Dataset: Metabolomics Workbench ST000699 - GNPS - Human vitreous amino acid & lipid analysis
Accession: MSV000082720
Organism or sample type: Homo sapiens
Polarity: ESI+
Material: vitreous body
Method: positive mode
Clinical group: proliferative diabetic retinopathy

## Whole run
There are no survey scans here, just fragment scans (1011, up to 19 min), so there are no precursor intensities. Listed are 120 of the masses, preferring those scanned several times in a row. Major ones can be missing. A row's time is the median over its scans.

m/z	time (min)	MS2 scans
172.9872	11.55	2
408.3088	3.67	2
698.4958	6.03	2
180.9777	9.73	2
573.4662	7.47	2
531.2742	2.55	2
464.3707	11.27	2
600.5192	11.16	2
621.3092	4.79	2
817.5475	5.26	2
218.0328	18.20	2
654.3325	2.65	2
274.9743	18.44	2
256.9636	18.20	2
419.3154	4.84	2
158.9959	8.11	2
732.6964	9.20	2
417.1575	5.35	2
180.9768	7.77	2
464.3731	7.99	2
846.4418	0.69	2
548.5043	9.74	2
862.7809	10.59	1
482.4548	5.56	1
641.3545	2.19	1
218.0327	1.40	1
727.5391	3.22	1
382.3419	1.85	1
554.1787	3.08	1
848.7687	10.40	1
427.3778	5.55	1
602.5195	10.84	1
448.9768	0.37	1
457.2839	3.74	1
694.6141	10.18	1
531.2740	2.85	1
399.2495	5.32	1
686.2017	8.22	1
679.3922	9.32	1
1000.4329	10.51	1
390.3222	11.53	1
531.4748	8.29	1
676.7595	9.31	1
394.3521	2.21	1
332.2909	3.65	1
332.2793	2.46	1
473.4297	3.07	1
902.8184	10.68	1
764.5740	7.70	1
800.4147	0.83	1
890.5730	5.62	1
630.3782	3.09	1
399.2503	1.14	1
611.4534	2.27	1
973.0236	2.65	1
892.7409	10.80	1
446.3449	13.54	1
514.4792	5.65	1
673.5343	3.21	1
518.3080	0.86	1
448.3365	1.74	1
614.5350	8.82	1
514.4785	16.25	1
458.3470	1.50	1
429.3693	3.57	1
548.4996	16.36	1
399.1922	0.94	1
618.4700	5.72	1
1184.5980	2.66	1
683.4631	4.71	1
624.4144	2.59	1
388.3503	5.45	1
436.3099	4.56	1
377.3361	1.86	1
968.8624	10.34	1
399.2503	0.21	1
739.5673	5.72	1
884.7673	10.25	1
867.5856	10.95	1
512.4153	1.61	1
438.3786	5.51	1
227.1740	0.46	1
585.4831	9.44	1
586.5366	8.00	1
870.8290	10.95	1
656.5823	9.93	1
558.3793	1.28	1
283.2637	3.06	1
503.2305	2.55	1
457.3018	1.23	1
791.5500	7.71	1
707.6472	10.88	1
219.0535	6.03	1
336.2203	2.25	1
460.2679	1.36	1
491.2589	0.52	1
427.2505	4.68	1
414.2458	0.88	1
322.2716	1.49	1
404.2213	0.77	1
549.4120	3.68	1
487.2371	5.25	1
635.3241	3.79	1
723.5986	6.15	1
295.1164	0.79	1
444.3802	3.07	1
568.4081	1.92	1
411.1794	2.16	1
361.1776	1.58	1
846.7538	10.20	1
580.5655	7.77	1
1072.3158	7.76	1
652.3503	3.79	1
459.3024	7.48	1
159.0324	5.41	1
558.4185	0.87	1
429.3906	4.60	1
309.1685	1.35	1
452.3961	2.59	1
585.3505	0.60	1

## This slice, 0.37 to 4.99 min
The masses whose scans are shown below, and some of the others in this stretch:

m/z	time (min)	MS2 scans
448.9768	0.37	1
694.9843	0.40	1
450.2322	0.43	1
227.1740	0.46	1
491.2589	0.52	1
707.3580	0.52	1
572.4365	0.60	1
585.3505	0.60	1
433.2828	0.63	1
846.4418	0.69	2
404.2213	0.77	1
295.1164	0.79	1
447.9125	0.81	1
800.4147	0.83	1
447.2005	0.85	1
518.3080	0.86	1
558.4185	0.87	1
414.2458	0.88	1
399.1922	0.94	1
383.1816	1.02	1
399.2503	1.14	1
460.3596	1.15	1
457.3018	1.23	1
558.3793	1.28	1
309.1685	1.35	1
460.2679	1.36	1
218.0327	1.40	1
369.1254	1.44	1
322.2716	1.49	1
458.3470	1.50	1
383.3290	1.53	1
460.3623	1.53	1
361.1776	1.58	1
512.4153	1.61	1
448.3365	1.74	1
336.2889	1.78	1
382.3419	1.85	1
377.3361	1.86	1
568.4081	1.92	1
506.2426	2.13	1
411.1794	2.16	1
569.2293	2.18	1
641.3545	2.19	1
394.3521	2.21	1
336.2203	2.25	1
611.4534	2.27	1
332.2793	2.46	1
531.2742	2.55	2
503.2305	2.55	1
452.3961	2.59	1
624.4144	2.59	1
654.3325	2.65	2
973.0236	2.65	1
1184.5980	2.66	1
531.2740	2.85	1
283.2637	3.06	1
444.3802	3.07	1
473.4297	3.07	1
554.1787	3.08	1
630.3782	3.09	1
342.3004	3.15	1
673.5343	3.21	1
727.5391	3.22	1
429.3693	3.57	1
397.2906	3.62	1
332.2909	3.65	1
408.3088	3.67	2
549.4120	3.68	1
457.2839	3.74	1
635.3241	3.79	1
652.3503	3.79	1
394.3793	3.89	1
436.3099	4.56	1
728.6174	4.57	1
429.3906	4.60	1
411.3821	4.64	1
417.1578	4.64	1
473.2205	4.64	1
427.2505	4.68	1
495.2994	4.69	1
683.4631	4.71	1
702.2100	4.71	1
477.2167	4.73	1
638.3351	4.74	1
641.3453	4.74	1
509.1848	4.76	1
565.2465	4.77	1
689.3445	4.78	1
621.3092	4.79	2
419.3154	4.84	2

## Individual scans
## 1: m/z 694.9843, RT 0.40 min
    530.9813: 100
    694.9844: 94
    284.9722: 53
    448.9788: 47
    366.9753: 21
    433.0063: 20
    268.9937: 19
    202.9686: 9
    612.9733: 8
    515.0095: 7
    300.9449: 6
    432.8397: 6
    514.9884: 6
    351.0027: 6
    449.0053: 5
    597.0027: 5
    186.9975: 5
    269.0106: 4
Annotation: Reads as salt cluster ion (C14H24O18PNa8+).

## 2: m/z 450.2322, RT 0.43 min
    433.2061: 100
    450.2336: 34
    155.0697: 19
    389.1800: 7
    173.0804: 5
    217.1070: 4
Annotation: Likely 1,4,7,14,17,20-hexaoxacyclohexacosane-8,13,21,26-tetrone, O=C1CCCCC(=O)OCCOCCOC(=O)CCCCC(=O)OCCOCCO1 (C20H32O10, [M+NH4]+). Likely class: Carboxylic acids and derivatives.
Peak assignments: 450.2336 C20H36NO10+ (precursor); 433.2061 C20H33O10+ (loss of NH3); 389.1800 C18H29O9+ (loss of C2H7NO); 217.1070 C10H17O5+; 173.0804 C8H13O4+; 155.0697 C8H11O3+
Chance of each structure for C20H32O10 [M+NH4]+: 1,4,7,14,17,20-hexaoxacyclohexacosane-8,13,21,26-tetrone, O=C1CCCCC(=O)OCCOCCOC(=O)CCCCC(=O)OCCOCCO1 74%; none of these 26%

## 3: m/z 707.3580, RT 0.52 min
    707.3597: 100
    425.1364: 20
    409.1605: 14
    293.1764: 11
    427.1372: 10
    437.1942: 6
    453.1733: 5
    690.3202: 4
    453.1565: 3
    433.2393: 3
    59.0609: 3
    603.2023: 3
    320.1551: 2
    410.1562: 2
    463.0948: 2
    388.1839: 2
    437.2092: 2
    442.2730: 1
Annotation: Ion formula probably C32H55N2O15+. This ion alone may not settle the call.
Peak assignments: 707.3597 C32H55N2O15+ (precursor); 463.0948 C17H21NO14+•; 453.1733 C17H29N2O12+; 453.1565 C13H29N2O15+; 433.2393 C16H37N2O11+; 409.1605 C16H27NO11+•; 388.1839 C14H30NO11+; 320.1551 C25H20+•; 293.1764 C17H25O4+; 59.0609 C2H7N2+

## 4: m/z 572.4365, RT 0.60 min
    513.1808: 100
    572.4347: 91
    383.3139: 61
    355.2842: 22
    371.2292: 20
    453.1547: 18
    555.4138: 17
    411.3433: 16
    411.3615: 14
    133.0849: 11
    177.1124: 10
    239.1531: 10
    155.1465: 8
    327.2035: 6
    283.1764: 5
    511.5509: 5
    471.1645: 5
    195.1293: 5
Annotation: Ion formula probably C28H62NO10+. This spectrum alone may not be enough to confirm it.

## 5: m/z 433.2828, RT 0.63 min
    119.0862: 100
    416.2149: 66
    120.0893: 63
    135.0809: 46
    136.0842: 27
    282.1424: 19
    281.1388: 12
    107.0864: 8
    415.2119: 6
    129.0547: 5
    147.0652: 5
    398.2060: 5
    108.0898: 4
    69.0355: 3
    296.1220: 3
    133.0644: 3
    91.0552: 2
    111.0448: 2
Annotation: By mass alone: 135.0809 C9H11O+, 119.0862 C9H11+, 107.0864 C8H11+.

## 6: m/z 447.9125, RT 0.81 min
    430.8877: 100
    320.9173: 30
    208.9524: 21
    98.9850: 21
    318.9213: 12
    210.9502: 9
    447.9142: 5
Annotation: Likely inorganic or metal-containing ion.

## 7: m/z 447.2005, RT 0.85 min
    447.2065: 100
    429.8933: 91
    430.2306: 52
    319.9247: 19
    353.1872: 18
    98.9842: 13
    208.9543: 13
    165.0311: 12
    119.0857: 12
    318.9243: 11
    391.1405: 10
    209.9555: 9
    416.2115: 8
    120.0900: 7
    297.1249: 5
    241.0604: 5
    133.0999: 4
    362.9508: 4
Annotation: Precursor loses C4H8 to 391.1405. By mass alone: 119.0857 C9H11+.

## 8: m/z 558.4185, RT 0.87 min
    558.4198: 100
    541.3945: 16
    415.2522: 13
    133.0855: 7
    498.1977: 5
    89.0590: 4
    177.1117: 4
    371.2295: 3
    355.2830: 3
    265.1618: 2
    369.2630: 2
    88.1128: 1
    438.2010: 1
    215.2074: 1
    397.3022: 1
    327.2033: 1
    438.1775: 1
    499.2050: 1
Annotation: Tentatively CCCCCCCCCOCCOCCOCCOCCOCCOCCOCCOCCOCCO (C27H56O10, [M+NH4]+).
Peak assignments: 558.4198 C27H60NO10+ (precursor); 541.3945 C27H57O10+ (loss of NH3); 371.2295 C16H35O9+; 327.2033 C14H31O8+; 177.1117 C8H17O4+; 133.0855 C6H13O3+; 89.0590 C4H9O2+
Chance of each structure for C27H56O10 [M+NH4]+: CCCCCCCCCOCCOCCOCCOCCOCCOCCOCCOCCOCCO 53%; none of these 47%

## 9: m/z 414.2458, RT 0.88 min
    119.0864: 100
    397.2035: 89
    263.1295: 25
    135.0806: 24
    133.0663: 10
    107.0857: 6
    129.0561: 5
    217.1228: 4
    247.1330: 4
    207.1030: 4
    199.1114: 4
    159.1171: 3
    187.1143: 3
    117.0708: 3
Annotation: By mass alone: 119.0864 C9H11+, 107.0857 C8H11+.

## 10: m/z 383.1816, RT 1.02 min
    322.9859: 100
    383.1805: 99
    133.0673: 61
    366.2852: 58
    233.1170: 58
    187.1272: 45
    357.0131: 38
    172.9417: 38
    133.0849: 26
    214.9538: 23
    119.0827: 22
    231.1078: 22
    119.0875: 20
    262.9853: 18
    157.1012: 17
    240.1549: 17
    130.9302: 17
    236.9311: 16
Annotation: By mass alone: 157.1012 C12H13+.

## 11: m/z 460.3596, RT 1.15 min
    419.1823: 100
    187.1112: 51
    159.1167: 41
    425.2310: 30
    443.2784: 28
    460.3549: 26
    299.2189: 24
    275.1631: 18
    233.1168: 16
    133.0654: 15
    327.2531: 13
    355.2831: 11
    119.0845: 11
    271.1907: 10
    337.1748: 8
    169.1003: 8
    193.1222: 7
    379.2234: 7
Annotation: Ion formula probably C23H51NNaO6+. This ion alone may not settle the call.

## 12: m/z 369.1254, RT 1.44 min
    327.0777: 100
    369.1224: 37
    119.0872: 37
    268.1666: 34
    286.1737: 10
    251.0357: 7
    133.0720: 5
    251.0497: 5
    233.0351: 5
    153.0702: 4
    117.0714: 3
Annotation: Likely 2-Isopropylphenyl diphenyl phosphate, CC(C)c1ccccc1OP(=O)(Oc1ccccc1)Oc1ccccc1 or a close isomer (C21H21O4P, [M+H]+).
Peak assignments: 369.1224 C21H22O4P+ (precursor); 327.0777 C18H16O4P+ (loss of C3H6)
Chance of each structure for C21H21O4P [M+H]+: 2-Isopropylphenyl diphenyl phosphate, CC(C)c1ccccc1OP(=O)(Oc1ccccc1)Oc1ccccc1 50%; diphenyl (4-propan-2-ylphenyl) phosphate, CC(C)c1ccc(OP(=O)(Oc2ccccc2)Oc2ccccc2)cc1 19%; diphenyl (3-propan-2-ylphenyl) phosphate, CC(C)c1cccc(OP(=O)(Oc2ccccc2)Oc2ccccc2)c1 10%; phenyl [4-(4-propan-2-ylphenyl)phenyl] hydrogen phosphate, CC(C)c1ccc(-c2ccc(OP(=O)(O)Oc3ccccc3)cc2)cc1 4%; none of these 17%

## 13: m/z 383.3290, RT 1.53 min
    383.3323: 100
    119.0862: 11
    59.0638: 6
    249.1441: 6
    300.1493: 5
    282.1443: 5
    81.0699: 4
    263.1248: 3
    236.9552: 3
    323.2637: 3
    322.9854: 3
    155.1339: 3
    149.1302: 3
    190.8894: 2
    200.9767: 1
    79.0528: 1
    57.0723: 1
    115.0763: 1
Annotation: By mass alone: 119.0862 C9H11+, 115.0763 C6H11O2+, 81.0699 C6H9+.

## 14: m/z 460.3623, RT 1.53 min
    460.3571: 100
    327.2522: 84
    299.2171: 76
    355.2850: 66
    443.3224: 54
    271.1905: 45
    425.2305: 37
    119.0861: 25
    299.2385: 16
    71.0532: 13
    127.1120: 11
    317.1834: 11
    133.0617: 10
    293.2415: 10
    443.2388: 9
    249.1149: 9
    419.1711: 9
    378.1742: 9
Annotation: By mass alone: 119.0861 C9H11+.

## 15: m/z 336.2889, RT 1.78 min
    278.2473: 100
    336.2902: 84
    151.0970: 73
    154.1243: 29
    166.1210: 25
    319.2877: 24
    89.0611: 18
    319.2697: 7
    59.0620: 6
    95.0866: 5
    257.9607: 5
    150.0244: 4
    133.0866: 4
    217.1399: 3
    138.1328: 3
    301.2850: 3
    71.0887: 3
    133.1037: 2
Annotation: Ion formula probably C21H38NO2+.

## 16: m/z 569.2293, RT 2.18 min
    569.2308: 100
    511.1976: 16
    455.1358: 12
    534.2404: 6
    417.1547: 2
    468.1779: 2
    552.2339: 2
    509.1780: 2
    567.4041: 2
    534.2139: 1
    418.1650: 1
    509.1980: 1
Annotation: Ion formula probably C33H38KO6+. This ion alone may not settle the call.

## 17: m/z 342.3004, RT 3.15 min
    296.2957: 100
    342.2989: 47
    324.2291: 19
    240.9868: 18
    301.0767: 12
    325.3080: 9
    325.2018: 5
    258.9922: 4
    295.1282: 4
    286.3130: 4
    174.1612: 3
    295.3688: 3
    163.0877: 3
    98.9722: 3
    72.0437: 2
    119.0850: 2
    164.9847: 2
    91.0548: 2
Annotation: Ion formula probably C20H40NO3+. This spectrum alone may not be enough to confirm it.
Peak assignments: 342.2989 C20H40NO3+ (precursor); 296.2957 C19H38NO+ (loss of CH2O2)

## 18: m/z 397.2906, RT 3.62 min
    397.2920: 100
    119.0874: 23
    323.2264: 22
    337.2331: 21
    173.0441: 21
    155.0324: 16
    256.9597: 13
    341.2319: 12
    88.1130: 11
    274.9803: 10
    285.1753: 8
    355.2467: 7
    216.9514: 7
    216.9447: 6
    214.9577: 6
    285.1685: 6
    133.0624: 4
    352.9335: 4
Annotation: By mass alone: 88.1130 C5H14N+.

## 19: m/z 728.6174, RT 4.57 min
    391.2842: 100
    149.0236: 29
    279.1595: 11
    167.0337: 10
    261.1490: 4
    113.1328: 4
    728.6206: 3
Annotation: Candidate ion formulas, none certain: C46H82NO5+ 0.85. If right, neutral C46H78O5, [M+NH4]+. If C46H82NO5+: peaks explained: 391.2842 C24H39O4+, 279.1595 C16H23O4+, 261.1490 C16H21O3+, 167.0337 C8H7O4+, 149.0236 C8H5O3+.

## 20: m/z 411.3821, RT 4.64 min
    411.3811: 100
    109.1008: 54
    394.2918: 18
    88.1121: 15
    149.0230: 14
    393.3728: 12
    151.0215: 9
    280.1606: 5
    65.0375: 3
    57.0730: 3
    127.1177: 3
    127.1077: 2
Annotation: Precursor loses H2O to 393.3728. By mass alone: 109.1008 C8H13+, 88.1121 C5H14N+.

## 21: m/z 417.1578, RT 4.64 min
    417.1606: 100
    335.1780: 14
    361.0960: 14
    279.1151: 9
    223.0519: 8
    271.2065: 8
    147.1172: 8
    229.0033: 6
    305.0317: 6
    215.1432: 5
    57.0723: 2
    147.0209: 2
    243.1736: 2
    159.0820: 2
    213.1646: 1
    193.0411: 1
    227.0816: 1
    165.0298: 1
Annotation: Ion formula probably C19H31O6P2+.
Peak assignments: 417.1606 C19H31O6P2+ (precursor); 361.0960 C15H23O6P2+ (loss of C4H8); 335.1780 C19H28O3P+ (loss of H3O3P); 279.1151 C15H20O3P+; 243.1736 C17H23O+; 229.0033 C5H11O6P2+; 223.0519 C11H12O3P+; 215.1432 C15H19O+; 213.1646 C16H21+; 147.1172 C11H15+; 147.0209 C5H8O3P+

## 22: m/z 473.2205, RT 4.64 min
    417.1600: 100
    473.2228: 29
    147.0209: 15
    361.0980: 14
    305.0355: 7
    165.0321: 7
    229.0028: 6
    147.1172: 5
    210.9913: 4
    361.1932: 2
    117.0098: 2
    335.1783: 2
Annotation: Precursor loses C4H8 to 417.1600. By mass alone: 147.1172 C11H15+.

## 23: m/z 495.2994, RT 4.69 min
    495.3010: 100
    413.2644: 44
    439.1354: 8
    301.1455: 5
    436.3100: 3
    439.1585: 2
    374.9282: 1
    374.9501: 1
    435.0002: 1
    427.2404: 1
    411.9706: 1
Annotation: Ion formula probably C29H45NaO3P+. This ion alone may not settle the call.

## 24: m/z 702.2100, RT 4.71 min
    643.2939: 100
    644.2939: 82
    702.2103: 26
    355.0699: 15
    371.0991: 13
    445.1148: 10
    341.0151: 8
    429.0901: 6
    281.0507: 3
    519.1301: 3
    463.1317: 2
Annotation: Likely siloxane background ion. A better scan would help confirm this.

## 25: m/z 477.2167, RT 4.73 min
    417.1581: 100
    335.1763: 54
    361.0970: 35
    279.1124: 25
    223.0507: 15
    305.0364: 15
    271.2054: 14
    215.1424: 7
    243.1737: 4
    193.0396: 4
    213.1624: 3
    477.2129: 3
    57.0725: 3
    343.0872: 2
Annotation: Candidate ion formulas, none certain: C23H33N4O5S+ 0.09.

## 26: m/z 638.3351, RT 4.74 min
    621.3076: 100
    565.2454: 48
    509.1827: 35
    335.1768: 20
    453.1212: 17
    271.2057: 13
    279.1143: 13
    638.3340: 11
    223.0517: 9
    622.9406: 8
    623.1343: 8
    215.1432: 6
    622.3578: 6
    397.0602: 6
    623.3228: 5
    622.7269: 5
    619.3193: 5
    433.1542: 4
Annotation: Ion formula probably C33H54NO7P2+. This ion alone may not settle the call.

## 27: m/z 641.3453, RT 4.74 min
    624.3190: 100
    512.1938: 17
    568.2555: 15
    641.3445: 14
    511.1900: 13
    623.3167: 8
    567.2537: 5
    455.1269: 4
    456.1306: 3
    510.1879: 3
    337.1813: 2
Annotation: Candidate ion formulas, none certain: C39H46N4NaO3+ 0.21; C35H49N2O9+ 0.18; C35H50ClN4O5+ 0.09. Precursor loses NH3 to 624.3190.

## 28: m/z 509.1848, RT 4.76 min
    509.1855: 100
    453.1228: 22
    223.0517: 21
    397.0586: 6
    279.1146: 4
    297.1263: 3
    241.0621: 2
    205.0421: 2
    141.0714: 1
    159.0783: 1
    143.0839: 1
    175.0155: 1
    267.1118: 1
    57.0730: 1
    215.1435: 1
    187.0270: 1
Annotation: Likely metal adduct ion.

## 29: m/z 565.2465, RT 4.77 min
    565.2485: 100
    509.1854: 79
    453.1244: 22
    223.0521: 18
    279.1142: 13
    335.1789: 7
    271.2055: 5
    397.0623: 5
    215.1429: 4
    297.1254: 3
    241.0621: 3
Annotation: Ion formula probably C29H43O7P2+.
Peak assignments: 565.2485 C29H43O7P2+ (precursor); 509.1854 C25H35O7P2+ (loss of C4H8); 453.1244 C21H27O7P2+; 397.0623 C17H19O7P2+; 271.2055 C19H27O+; 223.0521 C11H12O3P+; 215.1429 C15H19O+

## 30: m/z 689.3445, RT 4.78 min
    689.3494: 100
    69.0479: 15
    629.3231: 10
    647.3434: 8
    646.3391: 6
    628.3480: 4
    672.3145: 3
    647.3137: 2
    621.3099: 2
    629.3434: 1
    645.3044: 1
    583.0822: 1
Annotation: Precursor loses HNCO to 646.3391, C2H4O2 to 629.3231.

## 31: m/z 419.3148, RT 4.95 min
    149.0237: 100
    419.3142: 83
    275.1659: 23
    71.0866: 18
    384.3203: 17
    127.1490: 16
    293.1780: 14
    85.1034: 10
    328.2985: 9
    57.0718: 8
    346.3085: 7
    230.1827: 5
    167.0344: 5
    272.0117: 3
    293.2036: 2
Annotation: Ion formula probably C26H43O4+. This spectrum alone may not be enough to confirm it.
Peak assignments: 419.3142 C26H43O4+ (precursor); 275.1659 C17H23O3+; 167.0344 C8H7O4+; 149.0237 C8H5O3+; 127.1490 C9H19+; 71.0866 C5H11+

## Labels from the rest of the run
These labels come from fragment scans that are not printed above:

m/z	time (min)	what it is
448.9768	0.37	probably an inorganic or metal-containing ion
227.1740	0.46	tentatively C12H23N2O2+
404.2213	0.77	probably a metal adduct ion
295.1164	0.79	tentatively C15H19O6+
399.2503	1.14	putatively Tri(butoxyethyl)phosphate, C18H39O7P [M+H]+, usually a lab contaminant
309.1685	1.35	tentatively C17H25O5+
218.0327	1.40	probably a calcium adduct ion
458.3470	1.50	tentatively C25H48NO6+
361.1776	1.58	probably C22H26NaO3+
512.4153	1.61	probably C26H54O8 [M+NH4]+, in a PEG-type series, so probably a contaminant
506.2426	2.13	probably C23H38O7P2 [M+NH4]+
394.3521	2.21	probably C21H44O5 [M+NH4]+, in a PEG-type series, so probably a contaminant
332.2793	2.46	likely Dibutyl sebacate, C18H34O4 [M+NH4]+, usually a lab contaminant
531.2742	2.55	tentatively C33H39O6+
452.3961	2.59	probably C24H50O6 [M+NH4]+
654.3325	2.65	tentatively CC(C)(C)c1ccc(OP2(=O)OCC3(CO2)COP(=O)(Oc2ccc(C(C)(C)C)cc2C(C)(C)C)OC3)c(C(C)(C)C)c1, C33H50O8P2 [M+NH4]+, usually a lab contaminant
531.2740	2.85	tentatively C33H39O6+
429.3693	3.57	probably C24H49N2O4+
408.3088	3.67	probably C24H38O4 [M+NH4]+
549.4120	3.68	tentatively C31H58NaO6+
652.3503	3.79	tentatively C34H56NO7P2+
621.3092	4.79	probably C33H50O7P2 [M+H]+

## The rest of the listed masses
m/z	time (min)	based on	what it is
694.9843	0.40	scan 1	probably a salt cluster ion
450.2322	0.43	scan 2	likely 1,4,7,14,17,20-hexaoxacyclohexacosane-8,13,21,26-tetrone, C20H32O10 [M+NH4]+, usually a lab contaminant
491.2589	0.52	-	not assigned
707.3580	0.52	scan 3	tentatively C32H55N2O15+
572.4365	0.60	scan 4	tentatively C28H62NO10+
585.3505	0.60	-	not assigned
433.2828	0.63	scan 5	not assigned
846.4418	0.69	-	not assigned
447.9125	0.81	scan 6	probably an inorganic or metal-containing ion
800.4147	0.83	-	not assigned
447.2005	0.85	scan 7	not assigned
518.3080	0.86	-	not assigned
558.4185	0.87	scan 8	tentatively CCCCCCCCCOCCOCCOCCOCCOCCOCCOCCOCCOCCO, C27H56O10 [M+NH4]+, usually a lab contaminant
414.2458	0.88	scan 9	not assigned
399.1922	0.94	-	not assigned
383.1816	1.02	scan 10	not assigned
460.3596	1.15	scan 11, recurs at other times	tentatively C23H51NNaO6+ (perhaps background, or a peak's tail)
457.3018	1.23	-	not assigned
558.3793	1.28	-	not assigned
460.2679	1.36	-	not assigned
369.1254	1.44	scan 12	likely 2-Isopropylphenyl diphenyl phosphate or an isomer, C21H21O4P [M+H]+, usually a lab contaminant
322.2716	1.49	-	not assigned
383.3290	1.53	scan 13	not assigned
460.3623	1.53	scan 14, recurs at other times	not assigned (perhaps background, or a peak's tail)
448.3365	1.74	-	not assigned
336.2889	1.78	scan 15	tentatively C21H38NO2+
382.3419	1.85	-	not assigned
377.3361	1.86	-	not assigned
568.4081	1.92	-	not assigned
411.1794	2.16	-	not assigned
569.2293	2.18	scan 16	tentatively C33H38KO6+
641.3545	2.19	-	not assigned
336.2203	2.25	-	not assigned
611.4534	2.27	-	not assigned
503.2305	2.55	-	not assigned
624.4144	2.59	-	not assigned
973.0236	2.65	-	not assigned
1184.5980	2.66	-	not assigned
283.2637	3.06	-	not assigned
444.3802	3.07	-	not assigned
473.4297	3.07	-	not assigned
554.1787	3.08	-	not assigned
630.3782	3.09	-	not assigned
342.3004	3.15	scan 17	tentatively C20H40NO3+
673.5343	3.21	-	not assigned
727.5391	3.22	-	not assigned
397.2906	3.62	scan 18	not assigned
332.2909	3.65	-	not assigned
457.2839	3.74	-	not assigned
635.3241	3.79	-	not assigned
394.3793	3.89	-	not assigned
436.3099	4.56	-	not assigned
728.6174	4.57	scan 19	not assigned
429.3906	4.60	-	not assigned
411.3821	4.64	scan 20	not assigned
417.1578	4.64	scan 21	tentatively C19H31O6P2+
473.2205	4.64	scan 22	not assigned
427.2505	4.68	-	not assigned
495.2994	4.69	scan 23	tentatively C29H45NaO3P+
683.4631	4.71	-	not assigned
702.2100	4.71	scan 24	probably a siloxane background ion
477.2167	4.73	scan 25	not assigned
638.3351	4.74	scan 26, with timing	probably [M+NH4]+ of the molecule that gives 621.3092 (C33H50O7P2)
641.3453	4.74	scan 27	not assigned
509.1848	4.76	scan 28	probably a metal adduct ion
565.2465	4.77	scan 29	tentatively C29H43O7P2+
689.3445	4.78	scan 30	not assigned
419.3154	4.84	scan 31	tentatively C26H43O4+

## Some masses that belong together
- At 4.79 min, 2 masses probably come from one molecule, C33H50O7P2: 621.3092 [M+H]+ and 638.3351 [M+NH4]+.